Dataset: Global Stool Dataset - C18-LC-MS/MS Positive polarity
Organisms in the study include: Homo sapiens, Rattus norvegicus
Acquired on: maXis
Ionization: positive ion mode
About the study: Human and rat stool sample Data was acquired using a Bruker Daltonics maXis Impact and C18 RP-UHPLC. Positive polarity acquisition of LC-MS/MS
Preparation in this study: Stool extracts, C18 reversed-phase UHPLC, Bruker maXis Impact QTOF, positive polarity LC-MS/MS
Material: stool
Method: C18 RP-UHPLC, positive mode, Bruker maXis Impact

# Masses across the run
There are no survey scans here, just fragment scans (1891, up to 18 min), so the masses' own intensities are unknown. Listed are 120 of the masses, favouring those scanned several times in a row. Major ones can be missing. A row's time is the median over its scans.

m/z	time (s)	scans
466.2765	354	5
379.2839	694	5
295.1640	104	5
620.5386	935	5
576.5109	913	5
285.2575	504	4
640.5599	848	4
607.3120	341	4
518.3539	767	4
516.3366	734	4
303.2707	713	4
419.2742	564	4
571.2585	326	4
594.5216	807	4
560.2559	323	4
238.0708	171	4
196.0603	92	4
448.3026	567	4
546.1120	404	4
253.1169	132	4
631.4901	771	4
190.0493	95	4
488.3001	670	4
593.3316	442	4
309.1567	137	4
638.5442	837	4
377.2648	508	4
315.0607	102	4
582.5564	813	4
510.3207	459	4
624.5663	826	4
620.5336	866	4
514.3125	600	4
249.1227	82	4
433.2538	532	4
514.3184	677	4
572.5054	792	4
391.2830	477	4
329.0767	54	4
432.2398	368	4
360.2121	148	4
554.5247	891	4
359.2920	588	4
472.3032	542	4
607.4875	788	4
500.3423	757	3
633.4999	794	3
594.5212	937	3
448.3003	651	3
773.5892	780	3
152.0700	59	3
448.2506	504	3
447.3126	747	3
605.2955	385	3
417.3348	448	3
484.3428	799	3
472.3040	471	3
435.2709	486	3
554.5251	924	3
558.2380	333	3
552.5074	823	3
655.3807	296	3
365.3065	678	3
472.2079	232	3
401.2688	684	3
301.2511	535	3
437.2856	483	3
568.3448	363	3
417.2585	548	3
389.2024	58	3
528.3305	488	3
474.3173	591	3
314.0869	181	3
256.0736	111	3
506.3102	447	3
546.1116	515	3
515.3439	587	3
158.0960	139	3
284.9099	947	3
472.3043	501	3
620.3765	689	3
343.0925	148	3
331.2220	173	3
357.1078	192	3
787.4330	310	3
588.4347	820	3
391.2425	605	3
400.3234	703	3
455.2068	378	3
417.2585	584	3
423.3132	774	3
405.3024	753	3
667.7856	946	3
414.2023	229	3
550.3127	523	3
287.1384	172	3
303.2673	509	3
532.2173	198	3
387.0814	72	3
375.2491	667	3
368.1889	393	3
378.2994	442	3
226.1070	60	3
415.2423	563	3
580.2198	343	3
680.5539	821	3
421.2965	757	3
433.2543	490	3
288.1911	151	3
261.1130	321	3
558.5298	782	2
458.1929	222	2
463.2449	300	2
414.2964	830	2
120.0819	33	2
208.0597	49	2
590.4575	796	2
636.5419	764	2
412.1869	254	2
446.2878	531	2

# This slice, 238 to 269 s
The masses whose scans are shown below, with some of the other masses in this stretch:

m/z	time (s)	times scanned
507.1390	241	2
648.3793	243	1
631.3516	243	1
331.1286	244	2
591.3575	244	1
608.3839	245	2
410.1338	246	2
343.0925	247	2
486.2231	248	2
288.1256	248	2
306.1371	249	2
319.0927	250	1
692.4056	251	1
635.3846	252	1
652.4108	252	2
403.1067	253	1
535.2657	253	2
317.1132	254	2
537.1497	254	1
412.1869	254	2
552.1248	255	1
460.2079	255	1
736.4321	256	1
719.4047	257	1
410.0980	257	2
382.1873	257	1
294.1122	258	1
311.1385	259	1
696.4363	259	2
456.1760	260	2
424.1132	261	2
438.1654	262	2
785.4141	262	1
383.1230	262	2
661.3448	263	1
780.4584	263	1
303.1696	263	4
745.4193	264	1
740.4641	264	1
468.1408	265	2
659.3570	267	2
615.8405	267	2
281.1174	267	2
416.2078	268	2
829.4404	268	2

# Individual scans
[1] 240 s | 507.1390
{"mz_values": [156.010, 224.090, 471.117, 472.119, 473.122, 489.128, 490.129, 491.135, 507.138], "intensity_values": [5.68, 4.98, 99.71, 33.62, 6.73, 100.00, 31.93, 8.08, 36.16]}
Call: Precursor loses H2O to 489.128, 2 H2O to 471.117.

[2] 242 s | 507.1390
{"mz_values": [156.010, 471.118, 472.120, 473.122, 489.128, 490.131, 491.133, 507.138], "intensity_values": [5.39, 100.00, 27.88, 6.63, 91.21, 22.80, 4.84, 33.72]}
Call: Formula only (level 4): C19H19FN8O8, [M+H]+.
Fragment ions: 471.118 = C19H16FN8O6+ | 489.128 = C19H18FN8O7+ | 507.138 = C19H20FN8O8+ precursor

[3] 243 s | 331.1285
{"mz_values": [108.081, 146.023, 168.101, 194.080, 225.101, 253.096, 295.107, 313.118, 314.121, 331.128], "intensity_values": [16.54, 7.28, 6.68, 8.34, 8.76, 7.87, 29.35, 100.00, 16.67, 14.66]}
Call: Ion formula C17H19N2O5+; adduct and structure open. (p = 0.99).
Fragment ions: 108.081 = C7H10N+ | 168.101 = C9H14NO2+ | 194.080 = C10H12NO3+ | 225.101 = C14H13N2O+ | 253.096 = C15H13N2O2+ | 295.107 = C17H15N2O3+ | 313.118 = C17H17N2O4+ | 331.128 = C17H19N2O5+ precursor

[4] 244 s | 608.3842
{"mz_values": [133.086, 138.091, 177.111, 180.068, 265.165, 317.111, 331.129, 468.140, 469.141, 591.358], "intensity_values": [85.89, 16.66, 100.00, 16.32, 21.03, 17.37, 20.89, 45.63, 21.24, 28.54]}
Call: [M+NH4]+ of C26H54O14: HO-PEG13-OH, OCCOCCOCCOCCOCCOCCOCCOCCOCCOCCOCCOCCOCCO. (p = 1.00).
Fragment ions: 133.086 = C6H13O3+ (*CCOCCOCCO) | 177.111 = C8H17O4+ (*CCOCCOCCOCCO) | 265.165 = C12H25O6+ (*CCOCCOCCOCCOCCOCCO) | 317.111 = C13H19NO8+• | 591.358 = C26H55O14+
Chance of each structure for C26H54O14 [M+NH4]+: 1.00 HO-PEG13-OH, OCCOCCOCCOCCOCCOCCOCCOCCOCCOCCOCCOCCOCCO | 0.00 none of these

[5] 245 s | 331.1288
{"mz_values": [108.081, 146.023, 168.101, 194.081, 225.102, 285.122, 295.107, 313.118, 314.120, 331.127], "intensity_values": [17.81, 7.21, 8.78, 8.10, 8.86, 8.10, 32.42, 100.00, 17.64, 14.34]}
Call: Likely formula C17H18N2O5 ([M+H]+, ion C17H19N2O5+). (p = 0.96).
Fragment ions: 108.081 = C7H10N+ | 168.101 = C9H14NO2+ | 194.081 = C10H12NO3+ | 225.102 = C14H13N2O+ | 285.122 = C16H17N2O3+ | 295.107 = C17H15N2O3+ | 313.118 = C17H17N2O4+ | 331.127 = C17H19N2O5+ precursor

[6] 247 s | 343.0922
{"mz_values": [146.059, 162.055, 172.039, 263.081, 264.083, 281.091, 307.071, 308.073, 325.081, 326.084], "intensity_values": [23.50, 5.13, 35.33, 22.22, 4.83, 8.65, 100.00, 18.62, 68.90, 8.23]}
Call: Ion formula C17H15N2O6+; adduct and structure open. (p = 0.95).
Fragment ions: 146.059 = C9H8NO+ | 162.055 = C9H8NO2+ | 172.039 = C10H6NO2+ | 263.081 = C16H11N2O2+ | 281.091 = C16H13N2O3+ | 307.071 = C17H11N2O4+ | 325.081 = C17H13N2O5+

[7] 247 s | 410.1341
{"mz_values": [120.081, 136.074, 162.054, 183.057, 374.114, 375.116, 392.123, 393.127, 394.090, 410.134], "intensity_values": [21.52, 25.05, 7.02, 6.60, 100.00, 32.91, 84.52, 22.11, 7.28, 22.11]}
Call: Ion formula probably C21H20N3O6+. (p = 0.60).
Fragment ions: 120.081 = C8H10N+ | 136.074 = C8H10NO+ | 162.054 = C9H8NO2+ | 374.114 = C21H16N3O4+ | 392.123 = C21H18N3O5+ | 410.134 = C21H20N3O6+ precursor

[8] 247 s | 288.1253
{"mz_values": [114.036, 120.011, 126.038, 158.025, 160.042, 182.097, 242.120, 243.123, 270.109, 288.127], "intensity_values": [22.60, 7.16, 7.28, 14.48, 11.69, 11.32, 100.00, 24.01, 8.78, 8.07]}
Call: Likely formula C13H21NO4S ([M+H]+, ion C13H22NO4S+). (p = 0.72). Class: Carboxylic acids and derivatives.
Fragment ions: 114.036 = C5H8NS+ | 120.011 = C3H6NO2S+ | 158.025 = C6H8NO2S+ | 160.042 = C6H10NO2S+ | 242.120 = C12H20NO2S+ | 288.127 = C13H22NO4S+ precursor

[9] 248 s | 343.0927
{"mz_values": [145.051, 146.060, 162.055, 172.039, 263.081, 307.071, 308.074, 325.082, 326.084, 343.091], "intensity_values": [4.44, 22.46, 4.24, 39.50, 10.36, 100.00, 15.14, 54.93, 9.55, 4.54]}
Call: Likely formula C17H14N2O6 ([M+H]+, ion C17H15N2O6+). (p = 0.93).
Fragment ions: 146.060 = C9H8NO+ | 162.055 = C9H8NO2+ | 172.039 = C10H6NO2+ | 263.081 = C16H11N2O2+ | 307.071 = C17H11N2O4+ | 325.082 = C17H13N2O5+ | 343.091 = C17H15N2O6+ precursor

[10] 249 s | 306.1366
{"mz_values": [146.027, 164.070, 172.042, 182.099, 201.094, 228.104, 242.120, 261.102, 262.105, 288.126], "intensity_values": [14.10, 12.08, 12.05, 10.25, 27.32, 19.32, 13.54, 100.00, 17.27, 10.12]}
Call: Likely formula C13H23NO5S ([M+H]+, ion C13H24NO5S+). (p = 0.76).
Fragment ions: 146.027 = C5H8NO2S+ | 164.070 = C9H10NO2+ | 172.042 = C7H10NO2S+ | 182.099 = C10H16NS+ | 201.094 = C10H17O2S+ | 228.104 = C11H18NO2S+ | 242.120 = C12H20NO2S+ | 288.126 = C13H22NO4S+

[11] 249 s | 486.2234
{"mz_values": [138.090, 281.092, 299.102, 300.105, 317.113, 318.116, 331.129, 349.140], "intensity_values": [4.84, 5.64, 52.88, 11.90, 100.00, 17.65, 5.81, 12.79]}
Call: Ranked ion formulas (unconfirmed): C23H37NO8P+, score 0.31.

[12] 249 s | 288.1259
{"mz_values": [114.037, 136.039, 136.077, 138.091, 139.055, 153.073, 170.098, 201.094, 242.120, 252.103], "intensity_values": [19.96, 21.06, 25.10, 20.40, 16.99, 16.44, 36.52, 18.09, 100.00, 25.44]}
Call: Ion formula probably C13H22NO4S+. (p = 0.57).
Fragment ions: 114.037 = C5H8NS+ | 136.039 = C7H6NO2+ | 138.091 = C8H12NO+ | 153.073 = C9H13S+ | 170.098 = C9H16NS+ | 201.094 = C10H17O2S+ | 242.120 = C12H20NO2S+ | 252.103 = C13H18NO2S+

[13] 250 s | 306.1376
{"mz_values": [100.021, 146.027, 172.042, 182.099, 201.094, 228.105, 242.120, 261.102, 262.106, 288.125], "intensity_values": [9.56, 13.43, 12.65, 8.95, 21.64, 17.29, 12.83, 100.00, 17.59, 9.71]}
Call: Likely formula C13H23NO5S ([M+H]+, ion C13H24NO5S+). (p = 0.76).
Fragment ions: 100.021 = C4H6NS+ | 146.027 = C5H8NO2S+ | 172.042 = C7H10NO2S+ | 182.099 = C10H16NS+ | 201.094 = C10H17O2S+ | 228.105 = C11H18NO2S+ | 242.120 = C12H20NO2S+ | 288.125 = C13H22NO4S+

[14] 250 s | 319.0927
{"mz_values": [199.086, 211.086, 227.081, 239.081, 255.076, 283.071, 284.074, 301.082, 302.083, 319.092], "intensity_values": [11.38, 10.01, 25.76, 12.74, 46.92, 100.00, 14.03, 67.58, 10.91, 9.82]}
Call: Likely formula C15H14N2O6 ([M+H]+, ion C15H15N2O6+). (p = 0.98).
Fragment ions: 199.086 = C12H11N2O+ | 211.086 = C13H11N2O+ | 227.081 = C13H11N2O2+ | 239.081 = C14H11N2O2+ | 255.076 = C14H11N2O3+ | 283.071 = C15H11N2O4+ | 301.082 = C15H13N2O5+ | 319.092 = C15H15N2O6+ precursor

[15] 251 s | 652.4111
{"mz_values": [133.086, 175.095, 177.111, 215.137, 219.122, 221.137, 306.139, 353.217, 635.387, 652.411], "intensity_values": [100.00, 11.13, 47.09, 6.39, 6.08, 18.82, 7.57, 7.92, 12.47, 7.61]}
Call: Likely formula C28H58O15 ([M+NH4]+, ion C28H62NO15+). (p = 0.93).
Fragment ions: 133.086 = C6H13O3+ | 175.095 = C8H15O4+ | 177.111 = C8H17O4+ | 219.122 = C10H19O5+ | 221.137 = C10H21O5+ | 353.217 = C16H33O8+ | 652.411 = C28H62NO15+ precursor

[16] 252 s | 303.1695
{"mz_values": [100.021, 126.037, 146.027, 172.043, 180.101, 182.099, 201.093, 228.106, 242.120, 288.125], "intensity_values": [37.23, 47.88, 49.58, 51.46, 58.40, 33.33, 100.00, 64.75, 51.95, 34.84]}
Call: Ion formula probably C17H23N2O3+. This scan alone may not settle the call. Some main peaks are unassigned, so the spectrum may be mixed.

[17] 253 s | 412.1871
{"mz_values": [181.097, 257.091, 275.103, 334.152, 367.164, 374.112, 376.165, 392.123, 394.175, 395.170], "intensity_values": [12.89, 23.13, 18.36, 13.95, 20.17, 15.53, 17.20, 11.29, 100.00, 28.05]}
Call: Ion formula C22H26N3O5+; adduct and structure open. (p = 0.94).
Fragment ions: 181.097 = C9H13N2O2+ | 257.091 = C14H13N2O3+ | 275.103 = C14H15N2O4+ | 334.152 = C20H20N3O2+ | 367.164 = C21H23N2O4+ | 376.165 = C22H22N3O3+ | 394.175 = C22H24N3O4+

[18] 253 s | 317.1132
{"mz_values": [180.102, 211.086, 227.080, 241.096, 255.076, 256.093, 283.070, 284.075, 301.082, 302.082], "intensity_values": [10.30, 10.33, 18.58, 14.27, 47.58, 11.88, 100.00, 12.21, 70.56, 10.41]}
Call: Likely formula C16H16N2O5 ([M+H]+, ion C16H17N2O5+). (p = 0.88).
Fragment ions: 180.102 = C10H14NO2+ | 211.086 = C13H11N2O+ | 227.080 = C13H11N2O2+ | 241.096 = C14H13N2O2+ | 255.076 = C14H11N2O3+ | 283.070 = C15H11N2O4+ | 301.082 = C15H13N2O5+

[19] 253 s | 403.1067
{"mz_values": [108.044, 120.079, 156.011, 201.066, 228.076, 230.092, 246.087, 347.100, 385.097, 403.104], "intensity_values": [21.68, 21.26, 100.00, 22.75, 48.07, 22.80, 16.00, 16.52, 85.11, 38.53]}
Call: Precursor loses H2O to 385.097. Small ions: 108.044 C6H6NO+.

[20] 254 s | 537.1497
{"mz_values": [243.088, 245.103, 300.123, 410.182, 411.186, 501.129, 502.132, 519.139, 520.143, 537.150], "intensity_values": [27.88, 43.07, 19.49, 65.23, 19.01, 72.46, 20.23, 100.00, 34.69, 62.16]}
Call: Ion formula probably C28H21N6O6+. (p = 0.59).
Fragment ions: 243.088 = C12H11N4O2+ | 245.103 = C12H13N4O2+ | 501.129 = C28H17N6O4+ | 519.139 = C28H19N6O5+ | 537.150 = C28H21N6O6+ precursor

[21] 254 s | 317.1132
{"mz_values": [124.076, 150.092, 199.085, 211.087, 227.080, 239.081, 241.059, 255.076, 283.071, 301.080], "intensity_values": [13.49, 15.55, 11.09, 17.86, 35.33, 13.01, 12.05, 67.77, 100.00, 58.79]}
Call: Likely formula C16H16N2O5 ([M+H]+, ion C16H17N2O5+). (p = 0.87).
Fragment ions: 150.092 = C9H12NO+ | 199.085 = C12H11N2O+ | 211.087 = C13H11N2O+ | 227.080 = C13H11N2O2+ | 239.081 = C14H11N2O2+ | 241.059 = C13H9N2O3+ | 255.076 = C14H11N2O3+ | 283.071 = C15H11N2O4+ | 301.080 = C15H13N2O5+

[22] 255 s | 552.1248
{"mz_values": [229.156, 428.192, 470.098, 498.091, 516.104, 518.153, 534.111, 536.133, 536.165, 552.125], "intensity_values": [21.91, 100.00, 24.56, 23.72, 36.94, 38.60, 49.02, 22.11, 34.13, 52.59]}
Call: Precursor loses H2O to 534.111, 2 H2O to 516.104, 3 H2O to 498.091.

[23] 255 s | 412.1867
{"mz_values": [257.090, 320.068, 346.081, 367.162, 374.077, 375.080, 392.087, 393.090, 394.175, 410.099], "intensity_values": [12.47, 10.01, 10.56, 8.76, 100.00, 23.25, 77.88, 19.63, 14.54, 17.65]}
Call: Ion formula C22H26N3O5+; adduct and structure open. This scan alone may not settle the call. Some main peaks are unassigned, so the spectrum may be mixed.

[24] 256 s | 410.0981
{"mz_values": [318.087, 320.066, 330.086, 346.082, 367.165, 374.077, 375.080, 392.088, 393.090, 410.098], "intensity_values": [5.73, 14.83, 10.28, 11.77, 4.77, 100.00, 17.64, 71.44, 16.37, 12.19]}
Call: Likely formula C20H15N3O7 ([M+H]+, ion C20H16N3O7+). (p = 0.97).
Fragment ions: 318.087 = C18H12N3O3+ | 320.066 = C17H10N3O4+ | 330.086 = C19H12N3O3+ | 346.082 = C19H12N3O4+ | 374.077 = C20H12N3O5+ | 392.088 = C20H14N3O6+ | 410.098 = C20H16N3O7+ precursor

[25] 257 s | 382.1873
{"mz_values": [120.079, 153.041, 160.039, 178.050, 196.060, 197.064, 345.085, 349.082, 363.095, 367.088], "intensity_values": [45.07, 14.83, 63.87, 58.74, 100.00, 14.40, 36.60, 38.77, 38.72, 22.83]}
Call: Small ions: 120.079 C8H10N+.

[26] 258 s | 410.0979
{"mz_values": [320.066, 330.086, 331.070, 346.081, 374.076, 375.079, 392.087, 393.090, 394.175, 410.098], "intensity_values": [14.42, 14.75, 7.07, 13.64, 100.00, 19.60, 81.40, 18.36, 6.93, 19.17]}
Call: Likely formula C20H15N3O7 ([M+H]+, ion C20H16N3O7+). (p = 0.96).
Fragment ions: 320.066 = C17H10N3O4+ | 330.086 = C19H12N3O3+ | 331.070 = C19H11N2O4+ | 346.081 = C19H12N3O4+ | 374.076 = C20H12N3O5+ | 392.087 = C20H14N3O6+ | 410.098 = C20H16N3O7+ precursor

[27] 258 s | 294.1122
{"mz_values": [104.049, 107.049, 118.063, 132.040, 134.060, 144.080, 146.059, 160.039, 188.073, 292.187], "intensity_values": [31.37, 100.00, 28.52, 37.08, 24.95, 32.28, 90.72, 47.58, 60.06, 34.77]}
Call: Ion formula probably C18H16NO3+. This scan alone may not settle the call. Some main peaks are unassigned, so the spectrum may be mixed.

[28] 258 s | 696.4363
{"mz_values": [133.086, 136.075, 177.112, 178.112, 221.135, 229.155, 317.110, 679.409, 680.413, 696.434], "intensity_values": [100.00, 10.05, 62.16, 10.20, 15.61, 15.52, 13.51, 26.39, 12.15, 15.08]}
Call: [M+NH4]+ of C30H62O16, probably HO-PEG15-OH, OCCOCCOCCOCCOCCOCCOCCOCCOCCOCCOCCOCCOCCOCCOCCO. (p = 0.83).
Fragment ions: 133.086 = C6H13O3+ (*CCOCCOCCO) | 177.112 = C8H17O4+ (*CCOCCOCCOCCO) | 317.110 = C13H19NO8+• | 679.409 = C30H63O16+ | 696.434 = C30H66NO16+ precursor
Chance of each structure for C30H62O16 [M+NH4]+: 0.83 HO-PEG15-OH, OCCOCCOCCOCCOCCOCCOCCOCCOCCOCCOCCOCCOCCOCCOCCO | 0.17 none of these

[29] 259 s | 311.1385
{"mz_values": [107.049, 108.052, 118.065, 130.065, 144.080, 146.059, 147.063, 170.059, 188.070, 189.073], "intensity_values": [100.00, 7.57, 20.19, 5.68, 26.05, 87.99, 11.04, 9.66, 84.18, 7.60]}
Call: Likely formula C18H18N2O3 ([M+H]+, ion C18H19N2O3+). (p = 0.98).
Fragment ions: 107.049 = C7H7O+ | 118.065 = C8H8N+ | 130.065 = C9H8N+ | 144.080 = C10H10N+ | 146.059 = C9H8NO+ | 170.059 = C11H8NO+ | 188.070 = C11H10NO2+

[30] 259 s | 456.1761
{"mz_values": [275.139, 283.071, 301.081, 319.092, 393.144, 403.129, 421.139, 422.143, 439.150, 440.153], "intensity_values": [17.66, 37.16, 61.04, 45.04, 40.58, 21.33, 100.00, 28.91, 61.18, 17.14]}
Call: Ion formula C23H26N3O7+; adduct and structure open. (p = 0.99).
Fragment ions: 275.139 = C15H19N2O3+ | 283.071 = C15H11N2O4+ | 301.081 = C15H13N2O5+ | 319.092 = C15H15N2O6+ | 393.144 = C22H21N2O5+ | 403.129 = C23H19N2O5+ | 421.139 = C23H21N2O6+ | 439.150 = C23H23N2O7+
Chance of each structure for C23H25N3O7 [M+H]+: 0.11 CN(C)c1ccc(O)c2c(O)c3c(cc12)CC1C(N(C)C)C(=O)C(C(N)=O)=C(O)C1(O)C3=O | 0.07 NC(=O)C1=C(O)C2(O)C(=O)C3=C(O)c4c(O)ccc(N5CCCC5)c4CC3CC2C(N)C1=O | 0.82 none of these

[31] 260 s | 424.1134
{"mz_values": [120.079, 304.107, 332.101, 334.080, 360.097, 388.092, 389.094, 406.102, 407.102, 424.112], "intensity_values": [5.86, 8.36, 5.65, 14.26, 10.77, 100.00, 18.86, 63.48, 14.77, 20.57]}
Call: Precursor loses H2O to 406.102, 2 H2O to 388.092, CH2O2 + H2O to 360.097. Ranked ion formulas (unconfirmed): C19H20F2N3O4S+, score 0.27; C18H19FN3O8+, score 0.21.

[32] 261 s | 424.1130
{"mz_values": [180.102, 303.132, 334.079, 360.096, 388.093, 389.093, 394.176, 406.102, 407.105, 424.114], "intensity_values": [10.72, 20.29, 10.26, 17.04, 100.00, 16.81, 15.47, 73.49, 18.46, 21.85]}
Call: Precursor loses H2O to 406.102, 2 H2O to 388.093, CH2O2 + H2O to 360.096.

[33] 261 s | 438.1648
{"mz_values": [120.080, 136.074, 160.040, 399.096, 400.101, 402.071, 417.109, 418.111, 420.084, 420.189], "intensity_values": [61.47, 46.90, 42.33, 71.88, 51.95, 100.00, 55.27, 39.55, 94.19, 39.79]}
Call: Ion formula C23H24N3O6+; adduct and structure open. This ion alone may not settle the call. Some main peaks are unassigned, so the spectrum may be mixed.

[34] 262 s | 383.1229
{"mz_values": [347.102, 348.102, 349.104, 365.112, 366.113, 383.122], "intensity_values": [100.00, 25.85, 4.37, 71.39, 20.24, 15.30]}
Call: Ion formula probably C20H19N2O6+. (p = 0.66).
Fragment ions: 347.102 = C20H15N2O4+ | 365.112 = C20H17N2O5+ | 383.122 = C20H19N2O6+ precursor

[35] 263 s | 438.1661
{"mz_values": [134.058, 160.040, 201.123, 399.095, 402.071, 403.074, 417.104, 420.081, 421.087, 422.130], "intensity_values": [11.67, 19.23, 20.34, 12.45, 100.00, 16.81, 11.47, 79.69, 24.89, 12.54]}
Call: Ion formula probably C23H24N3O6+. This ion alone may not settle the call. Some main peaks are unassigned, so the spectrum may be mixed.

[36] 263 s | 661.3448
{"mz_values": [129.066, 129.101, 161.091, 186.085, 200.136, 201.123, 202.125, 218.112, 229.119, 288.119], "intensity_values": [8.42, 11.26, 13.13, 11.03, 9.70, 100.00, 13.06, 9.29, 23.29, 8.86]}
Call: Small ions: 161.091 C6H13N2O3+.

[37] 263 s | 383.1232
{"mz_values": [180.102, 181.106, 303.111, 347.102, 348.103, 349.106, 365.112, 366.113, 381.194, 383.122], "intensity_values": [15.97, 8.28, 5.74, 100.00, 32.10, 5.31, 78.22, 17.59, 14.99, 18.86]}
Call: Ion formula probably C20H19N2O6+. (p = 0.66).
Fragment ions: 180.102 = C10H14NO2+ | 303.111 = C19H15N2O2+ | 347.102 = C20H15N2O4+ | 365.112 = C20H17N2O5+ | 383.122 = C20H19N2O6+ precursor

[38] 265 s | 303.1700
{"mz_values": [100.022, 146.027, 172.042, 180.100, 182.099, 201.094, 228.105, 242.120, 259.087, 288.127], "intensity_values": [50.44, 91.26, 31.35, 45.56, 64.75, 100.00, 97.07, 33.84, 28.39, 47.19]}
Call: Ion formula probably C17H23N2O3+. This scan alone may not settle the call. Some main peaks are unassigned, so the spectrum may be mixed.

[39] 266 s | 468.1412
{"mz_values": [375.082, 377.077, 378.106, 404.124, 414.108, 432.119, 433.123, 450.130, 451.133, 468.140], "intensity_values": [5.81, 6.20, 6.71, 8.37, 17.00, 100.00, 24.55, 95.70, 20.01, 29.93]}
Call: Precursor loses H2O to 450.130, 2 H2O to 432.119, 3 H2O to 414.108. Ranked ion formulas (unconfirmed): C23H22N3O8+, score 0.14.

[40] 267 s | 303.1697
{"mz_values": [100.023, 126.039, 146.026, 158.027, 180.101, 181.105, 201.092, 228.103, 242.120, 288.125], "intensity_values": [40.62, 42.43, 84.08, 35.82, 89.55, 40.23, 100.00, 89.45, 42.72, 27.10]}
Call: Ion formula probably C17H23N2O3+. This scan alone may not settle the call.

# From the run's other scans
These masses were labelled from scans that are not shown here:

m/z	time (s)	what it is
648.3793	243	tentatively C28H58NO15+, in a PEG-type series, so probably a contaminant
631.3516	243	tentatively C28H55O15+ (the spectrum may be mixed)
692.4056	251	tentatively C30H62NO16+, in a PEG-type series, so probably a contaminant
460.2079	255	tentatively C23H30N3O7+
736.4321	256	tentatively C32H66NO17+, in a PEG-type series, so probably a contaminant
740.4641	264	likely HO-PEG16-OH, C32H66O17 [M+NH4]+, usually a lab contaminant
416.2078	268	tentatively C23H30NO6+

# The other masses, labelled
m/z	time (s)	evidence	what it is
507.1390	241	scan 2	probably C19H19FN8O8 [M+H]+
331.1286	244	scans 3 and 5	probably C17H18N2O5 [M+H]+
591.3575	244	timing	probably [M+H]+ of the molecule that gives 608.3839 (HO-PEG13-OH), usually a lab contaminant
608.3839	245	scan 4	HO-PEG13-OH, C26H54O14 [M+NH4]+, usually a lab contaminant
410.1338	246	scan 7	tentatively C21H20N3O6+
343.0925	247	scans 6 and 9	probably C17H14N2O6 [M+H]+
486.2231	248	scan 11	unknown
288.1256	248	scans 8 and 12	probably C13H21NO4S [M+H]+
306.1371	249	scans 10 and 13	probably C13H23NO5S [M+H]+
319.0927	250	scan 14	probably C15H14N2O6 [M+H]+
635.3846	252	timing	probably [M+H]+ of the molecule that gives 652.4108 (C28H58O15), in a PEG-type series, so probably a contaminant
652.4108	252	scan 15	probably C28H58O15 [M+NH4]+, in a PEG-type series, so probably a contaminant
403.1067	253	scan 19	unknown
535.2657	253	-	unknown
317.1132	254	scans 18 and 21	probably C16H16N2O5 [M+H]+
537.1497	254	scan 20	tentatively C28H21N6O6+
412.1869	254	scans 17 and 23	C22H26N3O5+
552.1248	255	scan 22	unknown
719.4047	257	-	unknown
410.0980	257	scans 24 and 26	probably C20H15N3O7 [M+H]+
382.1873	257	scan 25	unknown
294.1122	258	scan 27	tentatively C18H16NO3+ (the spectrum may be mixed)
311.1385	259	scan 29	probably C18H18N2O3 [M+H]+
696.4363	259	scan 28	likely HO-PEG15-OH, C30H62O16 [M+NH4]+, usually a lab contaminant
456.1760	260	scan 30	C23H26N3O7+
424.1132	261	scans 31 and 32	unknown
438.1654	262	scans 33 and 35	probably C23H24N3O6+ (the spectrum may be mixed)
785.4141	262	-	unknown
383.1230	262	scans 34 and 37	tentatively C20H19N2O6+
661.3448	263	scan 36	unknown
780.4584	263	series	likely a PEG-type polymer or detergent, one of a series with steps of C2H4O
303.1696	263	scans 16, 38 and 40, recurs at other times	tentatively C17H23N2O3+ (the spectrum may be mixed) (perhaps background, or a peak's tail)
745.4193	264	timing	probably [M+Na]+ of the molecule that gives 740.4641 (likely HO-PEG16-OH), usually a lab contaminant
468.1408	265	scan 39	unknown
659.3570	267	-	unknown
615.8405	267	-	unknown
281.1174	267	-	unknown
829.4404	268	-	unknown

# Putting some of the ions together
- At 245 s, 2 masses probably come from one molecule, HO-PEG13-OH (C26H54O14), usually a lab contaminant: 608.3839 [M+NH4]+ and 591.3575 [M+H]+.
- At 252 s, 2 masses probably come from one molecule, C28H58O15, in a PEG-type series, so probably a contaminant: 652.4108 [M+NH4]+ and 635.3846 [M+H]+.
- At 264 s, 2 masses probably come from one molecule, likely HO-PEG16-OH (C32H66O17), usually a lab contaminant: 740.4641 [M+NH4]+ and 745.4193 [M+Na]+.